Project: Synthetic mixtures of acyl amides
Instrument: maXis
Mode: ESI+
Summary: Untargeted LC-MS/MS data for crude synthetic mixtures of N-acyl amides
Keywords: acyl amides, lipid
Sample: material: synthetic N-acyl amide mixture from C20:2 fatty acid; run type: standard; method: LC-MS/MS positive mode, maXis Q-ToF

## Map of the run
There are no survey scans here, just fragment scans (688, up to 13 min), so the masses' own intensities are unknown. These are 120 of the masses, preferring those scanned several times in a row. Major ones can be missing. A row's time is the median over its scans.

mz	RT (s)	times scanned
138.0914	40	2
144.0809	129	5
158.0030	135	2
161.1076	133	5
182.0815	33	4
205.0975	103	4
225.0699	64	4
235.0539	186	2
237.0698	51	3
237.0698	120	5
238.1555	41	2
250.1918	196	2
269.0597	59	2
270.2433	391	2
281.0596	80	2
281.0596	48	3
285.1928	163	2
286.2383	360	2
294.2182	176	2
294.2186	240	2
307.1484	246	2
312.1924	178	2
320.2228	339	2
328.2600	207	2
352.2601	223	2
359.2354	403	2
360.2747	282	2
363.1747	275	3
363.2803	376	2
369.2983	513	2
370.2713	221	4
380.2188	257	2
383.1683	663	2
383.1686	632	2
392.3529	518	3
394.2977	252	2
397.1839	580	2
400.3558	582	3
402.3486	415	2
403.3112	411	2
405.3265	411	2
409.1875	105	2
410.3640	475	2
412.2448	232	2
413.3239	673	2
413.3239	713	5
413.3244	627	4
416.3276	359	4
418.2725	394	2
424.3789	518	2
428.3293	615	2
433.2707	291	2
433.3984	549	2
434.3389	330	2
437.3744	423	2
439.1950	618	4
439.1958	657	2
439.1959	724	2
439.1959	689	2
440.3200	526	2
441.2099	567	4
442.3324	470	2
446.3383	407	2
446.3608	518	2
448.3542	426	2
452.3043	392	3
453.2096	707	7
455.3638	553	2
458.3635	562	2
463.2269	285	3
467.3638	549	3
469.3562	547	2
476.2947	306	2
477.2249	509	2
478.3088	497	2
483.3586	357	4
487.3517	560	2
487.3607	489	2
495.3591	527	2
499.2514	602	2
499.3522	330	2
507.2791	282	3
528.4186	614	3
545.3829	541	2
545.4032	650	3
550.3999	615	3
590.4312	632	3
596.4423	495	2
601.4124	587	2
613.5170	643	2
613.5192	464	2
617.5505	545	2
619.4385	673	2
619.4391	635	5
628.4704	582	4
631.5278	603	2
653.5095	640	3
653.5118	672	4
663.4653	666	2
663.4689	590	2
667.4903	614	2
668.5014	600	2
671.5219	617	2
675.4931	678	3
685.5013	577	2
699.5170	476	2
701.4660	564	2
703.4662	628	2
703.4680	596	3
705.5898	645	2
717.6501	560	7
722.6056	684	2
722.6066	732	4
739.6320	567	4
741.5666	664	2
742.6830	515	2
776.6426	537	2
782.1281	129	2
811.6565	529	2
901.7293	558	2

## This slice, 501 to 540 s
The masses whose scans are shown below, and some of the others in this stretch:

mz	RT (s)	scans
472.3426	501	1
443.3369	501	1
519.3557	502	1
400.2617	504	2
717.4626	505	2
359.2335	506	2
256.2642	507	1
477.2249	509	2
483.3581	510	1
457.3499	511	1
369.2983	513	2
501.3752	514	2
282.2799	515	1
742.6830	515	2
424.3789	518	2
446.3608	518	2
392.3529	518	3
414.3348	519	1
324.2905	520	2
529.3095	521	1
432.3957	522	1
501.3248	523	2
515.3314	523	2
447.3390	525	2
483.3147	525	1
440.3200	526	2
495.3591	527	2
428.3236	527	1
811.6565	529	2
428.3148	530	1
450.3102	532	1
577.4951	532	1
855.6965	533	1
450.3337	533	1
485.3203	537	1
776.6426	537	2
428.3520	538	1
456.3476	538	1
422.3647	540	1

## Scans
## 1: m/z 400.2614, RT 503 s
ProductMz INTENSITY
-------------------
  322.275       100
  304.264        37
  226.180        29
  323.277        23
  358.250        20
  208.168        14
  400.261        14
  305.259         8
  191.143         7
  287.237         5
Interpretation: Mass differences fit C2H2O to 358.250. Tentative formulas, best first: C21H39NO4P+ 0.47.

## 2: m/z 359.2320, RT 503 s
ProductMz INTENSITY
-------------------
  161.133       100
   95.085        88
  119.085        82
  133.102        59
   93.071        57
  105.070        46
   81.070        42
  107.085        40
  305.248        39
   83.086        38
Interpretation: Fragments with one fitting formula: 161.133 C12H17+, 119.085 C9H11+, 105.070 C8H9+, 95.085 C7H11+, 83.086 C6H11+, 81.070 C6H9+.

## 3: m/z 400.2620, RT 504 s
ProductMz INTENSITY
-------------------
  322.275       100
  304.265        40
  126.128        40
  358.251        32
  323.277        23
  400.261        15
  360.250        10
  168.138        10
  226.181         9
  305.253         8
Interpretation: Mass differences fit C2H2O to 358.251. Tentative formulas, best first: C21H39NO4P+ 0.53. Assuming C21H39NO4P+: fragment formulas: 358.251 C19H37NO3P+, 304.265 C20H34NO+, 168.138 C10H18NO+, 126.128 C8H16N+.

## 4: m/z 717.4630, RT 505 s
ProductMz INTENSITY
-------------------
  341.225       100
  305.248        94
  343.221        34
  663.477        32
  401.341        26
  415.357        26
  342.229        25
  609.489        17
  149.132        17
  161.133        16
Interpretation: Fragments with one fitting formula: 149.132 C11H17+.

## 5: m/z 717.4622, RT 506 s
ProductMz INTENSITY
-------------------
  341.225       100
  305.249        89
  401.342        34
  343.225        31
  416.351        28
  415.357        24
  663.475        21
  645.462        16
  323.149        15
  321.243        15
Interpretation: Unassigned.

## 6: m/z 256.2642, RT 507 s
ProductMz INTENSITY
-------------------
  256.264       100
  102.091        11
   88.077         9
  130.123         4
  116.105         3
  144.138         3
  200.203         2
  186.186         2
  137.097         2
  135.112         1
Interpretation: Tentatively amylamine-C11:0, CCCCCCCCCCC(=O)NCCCCC or a related isomer (C16H33NO, [M+H]+). This scan alone may not settle the call.
Peaks: 88.077 C4H10NO+ (loss of C12H24); 102.091 C5H12NO+ (loss of C11H22); 130.123 C7H16NO+ (loss of C9H18); 144.138 C8H18NO+ (loss of C8H16); 256.264 C16H34NO+ precursor

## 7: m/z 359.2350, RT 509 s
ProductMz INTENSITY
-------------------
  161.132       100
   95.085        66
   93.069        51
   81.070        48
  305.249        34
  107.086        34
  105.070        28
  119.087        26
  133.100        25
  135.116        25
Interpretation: Fragments with one fitting formula: 107.086 C8H11+, 105.070 C8H9+, 95.085 C7H11+, 81.070 C6H9+.

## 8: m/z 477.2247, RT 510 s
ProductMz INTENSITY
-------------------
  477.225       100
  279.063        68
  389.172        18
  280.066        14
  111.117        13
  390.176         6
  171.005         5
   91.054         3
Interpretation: Tentatively CC(C)C(=O)OCC(C)(C)C(OC(=O)c1ccccc1C(=O)OCc1ccccc1)C(C)C or a related isomer (C27H34O6, [M+Na]+).
Peaks: 91.054 C7H7+; 111.117 C8H15+; 279.063 C15H12NaO4+ (loss of C12H22O2); 389.172 C23H26NaO4+ (loss of C4H8O2); 477.225 C27H34NaO6+ precursor

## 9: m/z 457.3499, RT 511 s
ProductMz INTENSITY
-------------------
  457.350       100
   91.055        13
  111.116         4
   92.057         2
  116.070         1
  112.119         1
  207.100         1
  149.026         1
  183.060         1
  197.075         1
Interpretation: Fragments with one fitting formula: 116.070 C5H10NO2+, 91.055 C7H7+. Often a marker: 91.055 (benzyl or tropylium); isomers are possible.

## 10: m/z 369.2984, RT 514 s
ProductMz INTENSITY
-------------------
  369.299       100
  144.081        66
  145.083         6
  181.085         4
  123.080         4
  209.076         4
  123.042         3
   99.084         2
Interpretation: Fragments with one fitting formula: 123.080 C8H11O+.

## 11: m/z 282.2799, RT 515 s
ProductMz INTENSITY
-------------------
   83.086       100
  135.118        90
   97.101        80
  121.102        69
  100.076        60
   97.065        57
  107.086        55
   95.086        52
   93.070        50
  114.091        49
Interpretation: A weak lead: FA 18:1 amide, C18H35NO, [M+H]+.
Peaks: 83.086 C6H11+ (loss of C12H25NO); 93.070 C7H9+; 95.086 C7H11+ (loss of C11H25NO); 97.065 C6H9O+ (loss of C12H27N); 97.101 C7H13+ (loss of C11H23NO); 100.076 C5H10NO+ (loss of C13H26); 107.086 C8H11+; 114.091 C6H12NO+ (loss of C12H24); 121.102 C9H13+; 135.118 C10H15+

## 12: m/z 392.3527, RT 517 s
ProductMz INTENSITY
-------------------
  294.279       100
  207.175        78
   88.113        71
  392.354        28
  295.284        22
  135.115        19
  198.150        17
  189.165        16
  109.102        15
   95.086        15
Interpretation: Best ion formula, uncertain: C25H46NO2+.
Peaks: 88.113 C5H14N+; 95.086 C7H11+; 109.102 C8H13+; 207.175 C14H23O+ (loss of C11H23NO); 294.279 C19H36NO+ (loss of C6H10O); 392.354 C25H46NO2+ precursor

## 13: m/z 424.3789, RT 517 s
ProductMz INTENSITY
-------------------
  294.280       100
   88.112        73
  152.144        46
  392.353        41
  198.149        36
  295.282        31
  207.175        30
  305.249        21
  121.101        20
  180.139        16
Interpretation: Best ion formula, uncertain: C26H50NO3+.
Peaks: 88.112 C5H14N+; 121.101 C9H13+; 152.144 C10H18N+; 180.139 C11H18NO+; 198.149 C11H20NO2+; 207.175 C14H23O+; 294.280 C19H36NO+ (loss of C7H14O2); 392.353 C25H46NO2+ (loss of CH4O)

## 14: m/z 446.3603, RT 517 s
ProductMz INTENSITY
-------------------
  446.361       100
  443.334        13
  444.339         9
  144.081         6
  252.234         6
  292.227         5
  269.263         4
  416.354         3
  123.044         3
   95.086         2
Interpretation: Fragments with one fitting formula: 123.044 C7H7O2+, 95.086 C7H11+.

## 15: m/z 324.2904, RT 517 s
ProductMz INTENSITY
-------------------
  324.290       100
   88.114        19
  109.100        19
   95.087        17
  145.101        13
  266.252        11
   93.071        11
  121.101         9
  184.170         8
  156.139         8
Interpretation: Best ion formula, uncertain: C20H38NO2+.

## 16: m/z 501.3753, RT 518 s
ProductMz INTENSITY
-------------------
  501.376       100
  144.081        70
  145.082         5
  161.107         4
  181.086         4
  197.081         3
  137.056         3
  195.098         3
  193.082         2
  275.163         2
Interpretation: Fragments with one fitting formula: 161.107 C10H13N2+.

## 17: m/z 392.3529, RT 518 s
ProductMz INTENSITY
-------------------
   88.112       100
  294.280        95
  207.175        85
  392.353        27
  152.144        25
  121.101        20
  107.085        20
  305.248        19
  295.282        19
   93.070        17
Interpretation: Best ion formula, uncertain: C25H46NO2+.
Peaks: 88.112 C5H14N+; 93.070 C7H9+; 107.085 C8H11+; 121.101 C9H13+; 152.144 C10H18N+; 207.175 C14H23O+ (loss of C11H23NO); 294.280 C19H36NO+ (loss of C6H10O); 305.248 C20H33O2+ (loss of C5H13N); 392.353 C25H46NO2+ precursor

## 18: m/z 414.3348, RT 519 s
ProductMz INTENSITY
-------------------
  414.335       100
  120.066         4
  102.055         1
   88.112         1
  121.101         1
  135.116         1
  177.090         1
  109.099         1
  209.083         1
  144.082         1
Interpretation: Fragments with one fitting formula: 121.101 C9H13+, 102.055 C4H8NO2+, 88.112 C5H14N+.

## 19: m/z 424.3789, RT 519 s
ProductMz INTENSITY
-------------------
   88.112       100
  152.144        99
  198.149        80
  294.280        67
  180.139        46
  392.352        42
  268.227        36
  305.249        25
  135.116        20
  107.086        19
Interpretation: Best ion formula, uncertain: C26H50NO3+.
Peaks: 88.112 C5H14N+; 107.086 C8H11+; 135.116 C10H15+; 152.144 C10H18N+; 180.139 C11H18NO+; 198.149 C11H20NO2+; 268.227 C16H30NO2+ (loss of C10H20O); 294.280 C19H36NO+ (loss of C7H14O2); 392.352 C25H46NO2+ (loss of CH4O)

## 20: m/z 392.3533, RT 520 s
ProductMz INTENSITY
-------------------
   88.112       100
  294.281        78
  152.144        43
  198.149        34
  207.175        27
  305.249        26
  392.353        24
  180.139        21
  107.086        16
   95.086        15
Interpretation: Best ion formula, uncertain: C25H46NO2+.
Peaks: 88.112 C5H14N+; 95.086 C7H11+; 107.086 C8H11+; 152.144 C10H18N+; 180.139 C11H18NO+; 198.149 C11H20NO2+ (loss of C14H26); 207.175 C14H23O+ (loss of C11H23NO); 305.249 C20H33O2+ (loss of C5H13N); 392.353 C25H46NO2+ precursor

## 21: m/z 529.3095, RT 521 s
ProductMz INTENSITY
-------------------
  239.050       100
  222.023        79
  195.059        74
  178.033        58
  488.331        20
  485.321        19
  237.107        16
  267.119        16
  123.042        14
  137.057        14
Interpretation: No confident match or formula.

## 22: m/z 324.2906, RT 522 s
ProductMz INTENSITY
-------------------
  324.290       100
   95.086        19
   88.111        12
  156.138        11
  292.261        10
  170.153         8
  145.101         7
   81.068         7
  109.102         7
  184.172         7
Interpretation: Composition C20H38NO2+; not identified further.

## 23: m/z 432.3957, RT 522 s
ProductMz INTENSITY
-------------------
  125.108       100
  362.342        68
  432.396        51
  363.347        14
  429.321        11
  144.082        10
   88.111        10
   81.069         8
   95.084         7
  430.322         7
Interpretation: Ion C27H50N3O+, likely [M+H]+ of C27H49N3O; structure open. Likely class: Fatty Acyls. This scan alone may not settle the call.
Structure candidates for C27H49N3O [M+H]+, most likely first: CCCCCCCCCCC=CCCCCCCCCCC(=O)NCCc1ncc[nH]1 (in silico) 0.07; other 0.93
Peaks: 81.069 C6H9+; 88.111 C5H14N+; 125.108 C7H13N2+; 362.342 C24H44NO+ (loss of C3H6N2); 432.396 C27H50N3O+ precursor

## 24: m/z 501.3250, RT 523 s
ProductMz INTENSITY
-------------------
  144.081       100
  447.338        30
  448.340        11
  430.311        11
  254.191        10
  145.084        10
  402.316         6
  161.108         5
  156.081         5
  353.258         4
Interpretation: Fragments with one fitting formula: 161.108 C10H13N2+. Tentative formulas, best first: C30H46ClN2O2+ 0.27.

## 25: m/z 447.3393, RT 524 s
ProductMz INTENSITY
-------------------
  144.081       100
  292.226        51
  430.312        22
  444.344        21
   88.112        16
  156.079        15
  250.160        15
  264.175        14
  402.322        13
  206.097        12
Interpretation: Mass differences fit NH3 to 430.312. Fragments with one fitting formula: 88.112 C5H14N+.

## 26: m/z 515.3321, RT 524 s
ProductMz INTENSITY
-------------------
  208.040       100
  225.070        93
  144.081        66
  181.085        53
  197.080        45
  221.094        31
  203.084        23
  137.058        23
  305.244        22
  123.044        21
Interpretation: Fragments with one fitting formula: 123.044 C7H7O2+.

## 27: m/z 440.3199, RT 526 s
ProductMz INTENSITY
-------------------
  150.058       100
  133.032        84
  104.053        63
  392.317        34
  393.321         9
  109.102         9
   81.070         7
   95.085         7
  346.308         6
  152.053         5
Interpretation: Ion C25H46NO3S+, likely [M+H]+ of C25H45NO3S; structure open.
Peaks: 81.070 C6H9+; 95.085 C7H11+; 104.053 C4H10NS+; 109.102 C8H13+; 133.032 C5H9O2S+; 150.058 C5H12NO2S+; 152.053 C8H10NS+; 392.317 C24H42NO3+ (loss of CH4S)

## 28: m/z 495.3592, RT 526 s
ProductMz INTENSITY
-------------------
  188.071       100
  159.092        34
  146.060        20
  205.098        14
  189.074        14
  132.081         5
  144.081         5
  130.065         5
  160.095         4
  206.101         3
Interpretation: Composition C31H47N2O3+; not identified further.
Peaks: 130.065 C9H8N+; 132.081 C9H10N+; 146.060 C9H8NO+; 159.092 C10H11N2+; 188.071 C11H10NO2+; 205.098 C11H13N2O2+

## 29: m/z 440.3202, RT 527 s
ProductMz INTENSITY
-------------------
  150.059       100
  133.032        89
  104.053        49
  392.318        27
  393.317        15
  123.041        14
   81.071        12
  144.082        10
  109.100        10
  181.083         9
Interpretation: Ion C25H46NO3S+, likely [M+H]+ of C25H45NO3S; structure open.
Peaks: 104.053 C4H10NS+; 109.100 C8H13+; 133.032 C5H9O2S+; 150.059 C5H12NO2S+

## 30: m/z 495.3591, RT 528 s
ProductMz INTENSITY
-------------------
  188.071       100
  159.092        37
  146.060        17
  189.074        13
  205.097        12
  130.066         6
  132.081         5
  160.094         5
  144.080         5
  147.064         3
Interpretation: Composition C31H47N2O3+; not identified further. Likely class: Carboxylic acids and derivatives.
Peaks: 130.066 C9H8N+; 132.081 C9H10N+; 146.060 C9H8NO+; 159.092 C10H11N2+; 188.071 C11H10NO2+; 205.097 C11H13N2O2+

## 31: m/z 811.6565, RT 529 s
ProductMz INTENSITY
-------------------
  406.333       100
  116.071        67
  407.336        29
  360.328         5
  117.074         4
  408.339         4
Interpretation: Best ion formula, uncertain: C50H87N2O6+.
Peaks: 116.071 C5H10NO2+; 360.328 C24H42NO+; 406.333 C25H44NO3+

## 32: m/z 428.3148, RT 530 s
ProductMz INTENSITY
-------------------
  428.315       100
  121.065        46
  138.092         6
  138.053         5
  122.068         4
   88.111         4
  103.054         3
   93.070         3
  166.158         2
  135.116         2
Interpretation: Fragments with one fitting formula: 121.065 C8H9O+, 103.054 C8H7+, 93.070 C7H9+.

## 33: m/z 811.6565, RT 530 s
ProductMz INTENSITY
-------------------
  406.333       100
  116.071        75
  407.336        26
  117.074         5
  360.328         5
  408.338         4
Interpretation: Best ion formula, uncertain: C50H87N2O6+. Likely class: Carboxylic acids and derivatives.
Peaks: 116.071 C5H10NO2+; 406.333 C25H44NO3+

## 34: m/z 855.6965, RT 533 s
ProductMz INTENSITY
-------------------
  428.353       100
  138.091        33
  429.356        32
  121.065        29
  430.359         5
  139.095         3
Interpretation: The ion at 428.353 would be the monomer if this is a proton-bound dimer. Fragments with one fitting formula: 138.091 C8H12NO+, 121.065 C8H9O+.

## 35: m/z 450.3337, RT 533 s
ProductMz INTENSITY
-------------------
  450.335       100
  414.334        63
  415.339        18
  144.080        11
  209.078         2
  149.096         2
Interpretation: Best ion formula, uncertain: C28H45NNaO2+. This ion alone may not settle the call.

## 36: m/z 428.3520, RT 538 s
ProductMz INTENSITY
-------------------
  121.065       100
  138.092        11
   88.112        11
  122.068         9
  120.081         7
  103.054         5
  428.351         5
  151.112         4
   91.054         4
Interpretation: A weak lead: FA 20:2 amide of tyramine, C28H45NO2, [M+H]+.
Peaks: 88.112 C5H14N+; 103.054 C8H7+; 120.081 C8H10N+; 121.065 C8H9O+; 138.092 C8H12NO+; 428.351 C28H46NO2+ precursor

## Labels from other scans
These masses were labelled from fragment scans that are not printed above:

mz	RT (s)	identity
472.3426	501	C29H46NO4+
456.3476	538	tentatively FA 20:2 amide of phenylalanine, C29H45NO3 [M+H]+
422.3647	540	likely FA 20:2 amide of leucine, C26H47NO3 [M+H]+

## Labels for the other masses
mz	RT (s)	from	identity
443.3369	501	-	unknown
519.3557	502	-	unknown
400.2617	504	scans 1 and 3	unknown
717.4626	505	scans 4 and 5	unknown
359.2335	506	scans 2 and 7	unknown
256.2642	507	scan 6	tentatively amylamine-C11:0 or an isomer, C16H33NO [M+H]+
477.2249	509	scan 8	tentatively CC(C)C(=O)OCC(C)(C)C(OC(=O)c1ccccc1C(=O)OCc1ccccc1)C(C)C or an isomer, C27H34O6 [M+Na]+, usually a lab contaminant
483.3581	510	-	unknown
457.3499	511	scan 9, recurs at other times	unknown (perhaps background, or a peak's tail)
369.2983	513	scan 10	unknown
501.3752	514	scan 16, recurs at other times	unknown (perhaps background, or a peak's tail)
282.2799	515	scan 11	tentatively FA 18:1 amide, C18H35NO [M+H]+, usually a lab contaminant
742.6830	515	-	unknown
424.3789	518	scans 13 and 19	tentatively C26H50NO3+
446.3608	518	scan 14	unknown
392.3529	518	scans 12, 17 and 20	tentatively C25H46NO2+
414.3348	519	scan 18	unknown
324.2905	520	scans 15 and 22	tentatively C20H38NO2+
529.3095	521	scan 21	unknown
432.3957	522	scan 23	probably C27H49N3O [M+H]+
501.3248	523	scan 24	unknown
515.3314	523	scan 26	unknown
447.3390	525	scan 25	unknown
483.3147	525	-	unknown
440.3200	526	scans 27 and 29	probably C25H45NO3S [M+H]+
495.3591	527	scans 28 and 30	C31H47N2O3+
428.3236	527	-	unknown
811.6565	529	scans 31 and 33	tentatively C50H87N2O6+
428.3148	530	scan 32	unknown
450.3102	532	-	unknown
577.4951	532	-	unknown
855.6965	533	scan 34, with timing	probably [2M+H]+ of the molecule that gives 428.3520 (tentatively FA 20:2 amide of tyramine)
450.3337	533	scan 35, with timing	probably [M+Na]+ of the molecule that gives 428.3520 (tentatively FA 20:2 amide of tyramine)
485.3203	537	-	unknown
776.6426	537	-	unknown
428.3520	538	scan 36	tentatively FA 20:2 amide of tyramine, C28H45NO2 [M+H]+

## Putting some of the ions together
- At 538 s, 3 masses probably come from one molecule, tentatively FA 20:2 amide of tyramine (C28H45NO2): 428.3520 [M+H]+, 450.3337 [M+Na]+ and 855.6965 [2M+H]+.